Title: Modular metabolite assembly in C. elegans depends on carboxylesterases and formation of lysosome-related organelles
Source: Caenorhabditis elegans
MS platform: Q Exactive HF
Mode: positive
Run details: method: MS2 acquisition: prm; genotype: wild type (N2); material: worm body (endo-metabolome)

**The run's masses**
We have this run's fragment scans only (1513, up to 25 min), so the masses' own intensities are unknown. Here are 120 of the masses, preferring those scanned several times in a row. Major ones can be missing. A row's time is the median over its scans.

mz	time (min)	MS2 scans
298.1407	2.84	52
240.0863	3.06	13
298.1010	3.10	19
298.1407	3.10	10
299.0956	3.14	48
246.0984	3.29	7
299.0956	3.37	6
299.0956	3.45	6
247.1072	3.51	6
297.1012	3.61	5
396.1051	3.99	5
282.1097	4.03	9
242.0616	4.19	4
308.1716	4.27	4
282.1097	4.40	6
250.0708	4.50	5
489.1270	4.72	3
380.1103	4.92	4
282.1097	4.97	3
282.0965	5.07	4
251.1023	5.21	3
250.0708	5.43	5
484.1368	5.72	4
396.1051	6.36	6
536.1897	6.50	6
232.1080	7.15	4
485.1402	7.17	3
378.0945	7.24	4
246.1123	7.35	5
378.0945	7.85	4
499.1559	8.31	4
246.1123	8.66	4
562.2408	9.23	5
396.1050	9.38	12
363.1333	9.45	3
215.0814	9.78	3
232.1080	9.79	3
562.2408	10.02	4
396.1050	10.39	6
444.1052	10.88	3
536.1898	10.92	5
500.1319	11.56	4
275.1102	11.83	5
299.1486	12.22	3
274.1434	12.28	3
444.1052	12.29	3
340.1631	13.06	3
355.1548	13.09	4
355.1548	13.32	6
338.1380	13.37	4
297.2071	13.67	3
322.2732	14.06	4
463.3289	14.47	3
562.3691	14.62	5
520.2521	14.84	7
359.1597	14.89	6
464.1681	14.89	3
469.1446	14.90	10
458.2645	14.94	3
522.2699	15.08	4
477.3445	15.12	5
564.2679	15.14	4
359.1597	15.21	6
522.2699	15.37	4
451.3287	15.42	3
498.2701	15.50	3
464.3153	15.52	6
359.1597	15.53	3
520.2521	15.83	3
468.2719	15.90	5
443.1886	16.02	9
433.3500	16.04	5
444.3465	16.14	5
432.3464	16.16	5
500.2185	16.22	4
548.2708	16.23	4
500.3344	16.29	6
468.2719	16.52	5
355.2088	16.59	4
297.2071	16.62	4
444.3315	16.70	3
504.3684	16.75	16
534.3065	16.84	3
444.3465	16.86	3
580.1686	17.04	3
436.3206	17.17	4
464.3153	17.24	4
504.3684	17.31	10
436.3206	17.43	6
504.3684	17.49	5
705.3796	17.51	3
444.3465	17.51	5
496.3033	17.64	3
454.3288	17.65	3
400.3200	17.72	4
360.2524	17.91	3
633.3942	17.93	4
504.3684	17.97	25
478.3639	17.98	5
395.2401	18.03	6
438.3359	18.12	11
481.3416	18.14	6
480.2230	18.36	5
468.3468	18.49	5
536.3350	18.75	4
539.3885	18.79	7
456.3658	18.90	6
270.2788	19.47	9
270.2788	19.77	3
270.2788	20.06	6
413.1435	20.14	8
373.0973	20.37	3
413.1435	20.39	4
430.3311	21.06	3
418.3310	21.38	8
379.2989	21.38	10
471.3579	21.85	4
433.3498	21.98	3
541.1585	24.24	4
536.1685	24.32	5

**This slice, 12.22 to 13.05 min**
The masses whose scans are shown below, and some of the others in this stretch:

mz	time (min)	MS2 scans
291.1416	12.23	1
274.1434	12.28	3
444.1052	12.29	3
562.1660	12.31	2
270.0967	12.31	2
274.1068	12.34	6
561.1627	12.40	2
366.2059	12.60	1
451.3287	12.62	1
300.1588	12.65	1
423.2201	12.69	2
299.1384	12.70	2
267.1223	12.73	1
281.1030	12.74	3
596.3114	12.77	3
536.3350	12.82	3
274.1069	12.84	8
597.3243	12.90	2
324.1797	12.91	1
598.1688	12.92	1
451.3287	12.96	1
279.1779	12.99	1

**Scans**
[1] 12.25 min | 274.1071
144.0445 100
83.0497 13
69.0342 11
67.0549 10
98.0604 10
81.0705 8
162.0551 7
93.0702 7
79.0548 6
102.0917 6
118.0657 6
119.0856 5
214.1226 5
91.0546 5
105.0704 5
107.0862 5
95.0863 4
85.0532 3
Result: Ion formula C15H16NO4+; adduct and structure open. Confidence 1.00.
Assigned peaks: 67.0549 C5H7+; 69.0342 C4H5O+; 79.0548 C6H7+; 81.0705 C6H9+; 83.0497 C5H7O+; 91.0546 C7H7+; 93.0702 C7H9+; 95.0863 C7H11+; 98.0604 C5H8NO+; 105.0704 C8H9+; 107.0862 C8H11+; 118.0657 C8H8N+; 119.0856 C9H11+; 144.0445 C9H6NO+; 162.0551 C9H8NO2+

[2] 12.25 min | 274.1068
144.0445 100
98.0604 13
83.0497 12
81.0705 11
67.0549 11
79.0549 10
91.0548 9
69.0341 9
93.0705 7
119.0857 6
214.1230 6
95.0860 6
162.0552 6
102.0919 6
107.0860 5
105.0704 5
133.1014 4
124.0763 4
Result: Ion formula C15H16NO4+; adduct and structure open. Confidence 0.97. Likely class: Indoles and derivatives. This scan alone may not settle the call.
Assigned peaks: 67.0549 C5H7+; 69.0341 C4H5O+; 79.0549 C6H7+; 81.0705 C6H9+; 83.0497 C5H7O+; 91.0548 C7H7+; 93.0705 C7H9+; 95.0860 C7H11+; 98.0604 C5H8NO+; 105.0704 C8H9+; 107.0860 C8H11+; 119.0857 C9H11+; 133.1014 C10H13+; 144.0445 C9H6NO+; 162.0552 C9H8NO2+

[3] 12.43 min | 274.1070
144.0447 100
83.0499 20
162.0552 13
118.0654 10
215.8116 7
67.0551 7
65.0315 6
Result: Best ion formula, uncertain: C15H16NO4+. Confidence 0.50.
Assigned peaks: 67.0551 C5H7+; 83.0499 C5H7O+; 118.0654 C8H8N+; 144.0447 C9H6NO+; 162.0552 C9H8NO2+

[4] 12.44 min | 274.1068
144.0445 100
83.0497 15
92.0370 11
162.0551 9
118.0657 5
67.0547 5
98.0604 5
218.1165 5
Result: Best ion formula, uncertain: C15H16NO4+. Confidence 0.50.
Assigned peaks: 67.0547 C5H7+; 83.0497 C5H7O+; 98.0604 C5H8NO+; 118.0657 C8H8N+; 144.0445 C9H6NO+; 162.0551 C9H8NO2+

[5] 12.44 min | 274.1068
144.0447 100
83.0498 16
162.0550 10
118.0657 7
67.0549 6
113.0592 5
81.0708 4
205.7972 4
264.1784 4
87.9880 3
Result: Best ion formula, uncertain: C15H16NO4+. Confidence 0.50.
Assigned peaks: 67.0549 C5H7+; 81.0708 C6H9+; 83.0498 C5H7O+; 113.0592 C6H9O2+; 118.0657 C8H8N+; 144.0447 C9H6NO+; 162.0550 C9H8NO2+

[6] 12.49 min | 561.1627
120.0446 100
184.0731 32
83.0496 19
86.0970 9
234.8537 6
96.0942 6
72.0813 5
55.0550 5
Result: Low-mass fragments fit 86.0970 C5H12N+, 83.0496 C5H7O+, 72.0813 C4H10N+. Candidate ion formulas, none certain: C31H26N2NaO7+, score 0.25.

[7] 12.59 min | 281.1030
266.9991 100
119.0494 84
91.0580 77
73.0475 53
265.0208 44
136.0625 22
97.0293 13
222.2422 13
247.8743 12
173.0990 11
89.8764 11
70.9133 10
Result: Likely siloxane background ion. Confidence 0.95.

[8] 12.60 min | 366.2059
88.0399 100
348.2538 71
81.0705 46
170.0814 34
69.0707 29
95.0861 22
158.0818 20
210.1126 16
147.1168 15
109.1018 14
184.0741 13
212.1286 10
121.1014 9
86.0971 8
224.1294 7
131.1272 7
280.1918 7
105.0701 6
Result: Low-mass fragments fit 170.0814 C8H12NO3+, 158.0818 C7H12NO3+, 147.1168 C11H15+, 121.1014 C9H13+, 109.1018 C8H13+, 105.0701 C8H9+, 95.0861 C7H11+, 88.0399 C3H6NO2+, 86.0971 C5H12N+, 81.0705 C6H9+, 69.0707 C5H9+.

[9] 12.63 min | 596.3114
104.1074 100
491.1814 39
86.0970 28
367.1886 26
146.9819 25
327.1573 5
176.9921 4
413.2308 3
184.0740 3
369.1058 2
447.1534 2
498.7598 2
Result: A weak lead: LPC 21:4, C29H52NO7P, [M+K]+. Confidence 0.65.
Assigned peaks: 86.0970 C5H12N+; 104.1074 C5H14NO+

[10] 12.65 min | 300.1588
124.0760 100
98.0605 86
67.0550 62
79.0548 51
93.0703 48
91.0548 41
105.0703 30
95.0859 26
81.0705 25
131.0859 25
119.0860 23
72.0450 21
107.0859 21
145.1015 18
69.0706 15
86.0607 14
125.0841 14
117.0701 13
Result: Best ion formula, uncertain: C18H22NO3+. Confidence 0.51.
Assigned peaks: 67.0550 C5H7+; 69.0706 C5H9+; 72.0450 C3H6NO+; 79.0548 C6H7+; 81.0705 C6H9+; 86.0607 C4H8NO+; 91.0548 C7H7+; 93.0703 C7H9+; 95.0859 C7H11+; 98.0605 C5H8NO+; 105.0703 C8H9+; 107.0859 C8H11+; 117.0701 C9H9+; 119.0860 C9H11+; 124.0760 C7H10NO+; 131.0859 C10H11+; 145.1015 C11H13+

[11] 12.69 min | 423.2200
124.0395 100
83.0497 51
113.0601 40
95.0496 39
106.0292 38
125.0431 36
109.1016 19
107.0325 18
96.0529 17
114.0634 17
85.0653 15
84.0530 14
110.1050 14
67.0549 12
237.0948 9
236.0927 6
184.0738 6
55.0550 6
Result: Low-mass fragments fit 124.0395 C6H6NO2+, 113.0601 C6H9O2+, 109.1016 C8H13+, 95.0496 C6H7O+, 85.0653 C5H9O+, 83.0497 C5H7O+, 67.0549 C5H7+, 55.0550 C4H7+.

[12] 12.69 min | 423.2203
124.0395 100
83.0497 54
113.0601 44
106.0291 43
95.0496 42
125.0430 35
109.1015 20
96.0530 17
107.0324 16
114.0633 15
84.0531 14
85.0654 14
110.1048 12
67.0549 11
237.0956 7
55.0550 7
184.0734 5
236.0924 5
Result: Low-mass fragments fit 124.0395 C6H6NO2+, 113.0601 C6H9O2+, 109.1015 C8H13+, 95.0496 C6H7O+, 85.0654 C5H9O+, 83.0497 C5H7O+, 67.0549 C5H7+, 55.0550 C4H7+.

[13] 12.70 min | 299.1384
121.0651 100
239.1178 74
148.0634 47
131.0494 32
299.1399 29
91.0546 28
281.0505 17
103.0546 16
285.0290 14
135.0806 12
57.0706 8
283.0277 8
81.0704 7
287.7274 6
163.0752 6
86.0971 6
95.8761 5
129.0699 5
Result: Neutral losses: C2H4O2 to 239.1178. Candidate ion formulas, none certain: C17H19N2O3+, score 0.57. Top candidate: [M+H]+ of C17H18N2O3. If C17H19N2O3+: assigned product ions: 239.1178 C15H15N2O+, 163.0752 C10H11O2+, 135.0806 C9H11O+, 131.0494 C9H7O+, 129.0699 C10H9+, 121.0651 C8H9O+, 103.0546 C8H7+, 91.0546 C7H7+, 86.0971 C5H12N+, 81.0704 C6H9+, 57.0706 C4H9+.

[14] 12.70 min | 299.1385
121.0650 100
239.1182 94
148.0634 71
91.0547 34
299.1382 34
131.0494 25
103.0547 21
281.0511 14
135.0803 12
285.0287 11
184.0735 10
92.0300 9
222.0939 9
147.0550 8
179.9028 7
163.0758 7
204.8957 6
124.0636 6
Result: Neutral losses: C2H4O2 to 239.1182. Candidate ion formulas, none certain: C17H19N2O3+, score 0.70. Top candidate: [M+H]+ of C17H18N2O3. If C17H19N2O3+: assigned product ions: 239.1182 C15H15N2O+, 163.0758 C10H11O2+, 147.0550 C8H7N2O+, 135.0803 C9H11O+, 131.0494 C9H7O+, 121.0650 C8H9O+, 103.0547 C8H7+, 91.0547 C7H7+.

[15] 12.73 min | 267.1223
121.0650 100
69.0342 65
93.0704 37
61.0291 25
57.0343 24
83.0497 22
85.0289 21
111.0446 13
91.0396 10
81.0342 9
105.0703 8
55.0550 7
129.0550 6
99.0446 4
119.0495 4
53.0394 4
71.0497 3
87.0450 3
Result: Ion formula C14H19O5+; adduct and structure open. Confidence 1.00.
Possible structures for C14H20O6 [M+H-H2O]+ (probability): Cc1ccc(C2OC(CO)C(O)C(C(O)CO)O2)cc1: 0.06; Cc1ccc(C2OCC(O)C(C(O)C(O)CO)O2)cc1: 0.06; none of these: 0.88
Assigned peaks: 55.0550 C4H7+; 57.0343 C3H5O+; 61.0291 C2H5O2+; 69.0342 C4H5O+; 81.0342 C5H5O+; 83.0497 C5H7O+; 85.0289 C4H5O2+; 91.0396 C3H7O3+; 93.0704 C7H9+; 99.0446 C5H7O2+; 105.0703 C8H9+; 111.0446 C6H7O2+; 121.0650 C8H9O+; 129.0550 C6H9O3+

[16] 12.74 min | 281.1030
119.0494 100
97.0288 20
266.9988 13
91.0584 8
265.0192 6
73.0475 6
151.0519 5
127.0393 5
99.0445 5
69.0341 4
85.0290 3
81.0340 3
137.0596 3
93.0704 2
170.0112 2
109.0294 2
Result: Ion formula C14H17O6+; adduct and structure open. Confidence 0.95.
Assigned peaks: 69.0341 C4H5O+; 97.0288 C5H5O2+; 99.0445 C5H7O2+; 119.0494 C8H7O+; 127.0393 C6H7O3+

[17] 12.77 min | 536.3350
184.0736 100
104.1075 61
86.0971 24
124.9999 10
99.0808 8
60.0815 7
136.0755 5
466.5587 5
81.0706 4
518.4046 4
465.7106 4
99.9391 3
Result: A weak lead: LPC 18:2;O, C26H50NO8P, [M+H]+. Confidence 0.94.
Assigned peaks: 60.0815 C3H10N+; 81.0706 C6H9+; 86.0971 C5H12N+; 99.0808 C6H11O+; 104.1075 C5H14NO+; 124.9999 C2H6O4P+; 136.0755 C8H10NO+

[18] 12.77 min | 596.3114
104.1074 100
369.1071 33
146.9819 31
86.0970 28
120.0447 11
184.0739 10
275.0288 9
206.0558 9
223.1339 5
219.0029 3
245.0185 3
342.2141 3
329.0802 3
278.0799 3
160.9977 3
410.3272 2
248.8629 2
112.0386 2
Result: A weak lead: LPC 21:4, C29H52NO7P, [M+K]+. Confidence 0.61.
Assigned peaks: 86.0970 C5H12N+; 104.1074 C5H14NO+; 120.0447 C7H6NO+; 223.1339 C13H19O3+

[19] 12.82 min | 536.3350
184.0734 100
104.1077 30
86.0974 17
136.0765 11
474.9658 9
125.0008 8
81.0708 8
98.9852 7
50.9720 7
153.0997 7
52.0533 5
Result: A weak lead: LPC 18:2;O, C26H50NO8P, [M+H]+. Confidence 0.91.
Assigned peaks: 81.0708 C6H9+; 86.0974 C5H12N+; 98.9852 H4O4P+; 104.1077 C5H14NO+; 125.0008 C2H6O4P+; 136.0765 C8H10NO+

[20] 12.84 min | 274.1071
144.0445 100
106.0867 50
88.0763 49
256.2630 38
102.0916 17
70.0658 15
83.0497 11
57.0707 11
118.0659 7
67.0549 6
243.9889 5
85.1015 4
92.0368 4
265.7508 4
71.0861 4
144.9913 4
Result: Best ion formula, uncertain: C15H16NO4+. The call may need more than this one scan. Confidence 0.80.
Possible structures for C15H15NO4 [M+H]+ (probability): Cc1cc(O)cc(=O)n1C(Cc1ccccc1)C(=O)O: 0.13; Cc1c(O)c(=O)ccn1C(Cc1ccccc1)C(=O)O: 0.11; none of these: 0.76
Assigned peaks: 57.0707 C4H9+; 67.0549 C5H7+; 70.0658 C4H8N+; 71.0861 C5H11+; 83.0497 C5H7O+; 88.0763 C4H10NO+; 118.0659 C8H8N+; 144.0445 C9H6NO+

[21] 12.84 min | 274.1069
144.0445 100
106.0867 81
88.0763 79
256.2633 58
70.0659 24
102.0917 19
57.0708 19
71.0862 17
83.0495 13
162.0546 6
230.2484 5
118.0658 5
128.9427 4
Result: Best ion formula, uncertain: C15H16NO4+. Confidence 0.68.
Assigned peaks: 57.0708 C4H9+; 70.0659 C4H8N+; 71.0862 C5H11+; 83.0495 C5H7O+; 88.0763 C4H10NO+; 118.0658 C8H8N+; 144.0445 C9H6NO+; 162.0546 C9H8NO2+

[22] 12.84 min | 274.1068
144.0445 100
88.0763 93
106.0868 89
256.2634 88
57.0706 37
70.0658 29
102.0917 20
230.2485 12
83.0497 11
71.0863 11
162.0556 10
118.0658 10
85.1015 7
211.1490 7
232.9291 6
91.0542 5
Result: Best ion formula, uncertain: C15H16NO4+. Confidence 0.61.
Assigned peaks: 57.0706 C4H9+; 70.0658 C4H8N+; 71.0863 C5H11+; 83.0497 C5H7O+; 88.0763 C4H10NO+; 91.0542 C7H7+; 118.0658 C8H8N+; 144.0445 C9H6NO+; 162.0556 C9H8NO2+

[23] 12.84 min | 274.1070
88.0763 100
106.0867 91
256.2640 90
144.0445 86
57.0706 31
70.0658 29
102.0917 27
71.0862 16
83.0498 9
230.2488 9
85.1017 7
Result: Best ion formula, uncertain: C15H16NO4+. Confidence 0.61.
Assigned peaks: 57.0706 C4H9+; 70.0658 C4H8N+; 71.0862 C5H11+; 83.0498 C5H7O+; 88.0763 C4H10NO+; 144.0445 C9H6NO+

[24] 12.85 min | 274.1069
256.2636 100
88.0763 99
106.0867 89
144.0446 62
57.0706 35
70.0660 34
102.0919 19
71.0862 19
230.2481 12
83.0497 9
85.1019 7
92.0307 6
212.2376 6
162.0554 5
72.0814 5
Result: Best ion formula, uncertain: C15H16NO4+. Confidence 0.61.
Assigned peaks: 57.0706 C4H9+; 70.0660 C4H8N+; 71.0862 C5H11+; 72.0814 C4H10N+; 83.0497 C5H7O+; 88.0763 C4H10NO+; 144.0446 C9H6NO+; 162.0554 C9H8NO2+

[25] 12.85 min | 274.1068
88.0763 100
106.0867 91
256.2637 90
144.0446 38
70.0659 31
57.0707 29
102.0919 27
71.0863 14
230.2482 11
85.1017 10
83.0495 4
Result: Best ion formula, uncertain: C15H16NO4+.

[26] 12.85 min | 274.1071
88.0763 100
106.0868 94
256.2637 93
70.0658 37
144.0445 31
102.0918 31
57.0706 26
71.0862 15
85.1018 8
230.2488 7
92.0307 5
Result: Best ion formula, uncertain: C15H16NO4+. The call may need more than this one scan.

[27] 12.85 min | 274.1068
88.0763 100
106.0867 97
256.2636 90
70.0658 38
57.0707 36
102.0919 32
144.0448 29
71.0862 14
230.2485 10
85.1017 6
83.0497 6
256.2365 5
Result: Best ion formula, uncertain: C15H16NO4+.

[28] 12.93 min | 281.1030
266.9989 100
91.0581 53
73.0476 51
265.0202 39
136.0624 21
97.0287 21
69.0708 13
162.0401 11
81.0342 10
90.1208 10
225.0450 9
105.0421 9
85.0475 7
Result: Likely siloxane background ion. Confidence 0.95.

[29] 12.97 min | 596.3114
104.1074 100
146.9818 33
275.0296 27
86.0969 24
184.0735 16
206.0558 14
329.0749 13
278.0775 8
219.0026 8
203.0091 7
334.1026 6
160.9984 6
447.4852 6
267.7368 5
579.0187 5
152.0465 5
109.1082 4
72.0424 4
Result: Low-mass fragments fit 104.1074 C5H14NO+, 86.0969 C5H12N+. Commonly read as 104.1074 (choline), though other structures fit.

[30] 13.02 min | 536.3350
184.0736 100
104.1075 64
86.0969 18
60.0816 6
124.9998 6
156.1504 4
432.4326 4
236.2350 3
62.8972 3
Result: A weak lead: LPC 18:2;O, C26H50NO8P, [M+H]+. Confidence 0.95.
Assigned peaks: 60.0816 C3H10N+; 86.0969 C5H12N+; 104.1075 C5H14NO+; 124.9998 C2H6O4P+

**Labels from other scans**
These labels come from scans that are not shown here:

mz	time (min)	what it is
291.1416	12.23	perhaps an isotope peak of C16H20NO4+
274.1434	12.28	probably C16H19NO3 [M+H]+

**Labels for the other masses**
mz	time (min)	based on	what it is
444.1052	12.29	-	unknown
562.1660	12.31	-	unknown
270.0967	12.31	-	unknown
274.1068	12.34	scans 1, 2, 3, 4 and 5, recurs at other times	C15H16NO4+ (perhaps background, or a peak's tail)
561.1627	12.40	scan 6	unknown
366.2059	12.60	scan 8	unknown
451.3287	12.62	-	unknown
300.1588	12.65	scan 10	tentatively C18H22NO3+
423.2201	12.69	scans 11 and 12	unknown
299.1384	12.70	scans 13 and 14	unknown
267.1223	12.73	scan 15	C14H19O5+
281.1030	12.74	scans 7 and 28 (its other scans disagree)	probably a siloxane background ion
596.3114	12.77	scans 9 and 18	tentatively LPC 21:4, C29H52NO7P [M+K]+
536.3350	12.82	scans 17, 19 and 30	tentatively LPC 18:2;O, C26H50NO8P [M+H]+
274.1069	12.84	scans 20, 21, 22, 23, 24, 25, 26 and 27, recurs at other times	tentatively C15H16NO4+ (perhaps background, or a peak's tail)
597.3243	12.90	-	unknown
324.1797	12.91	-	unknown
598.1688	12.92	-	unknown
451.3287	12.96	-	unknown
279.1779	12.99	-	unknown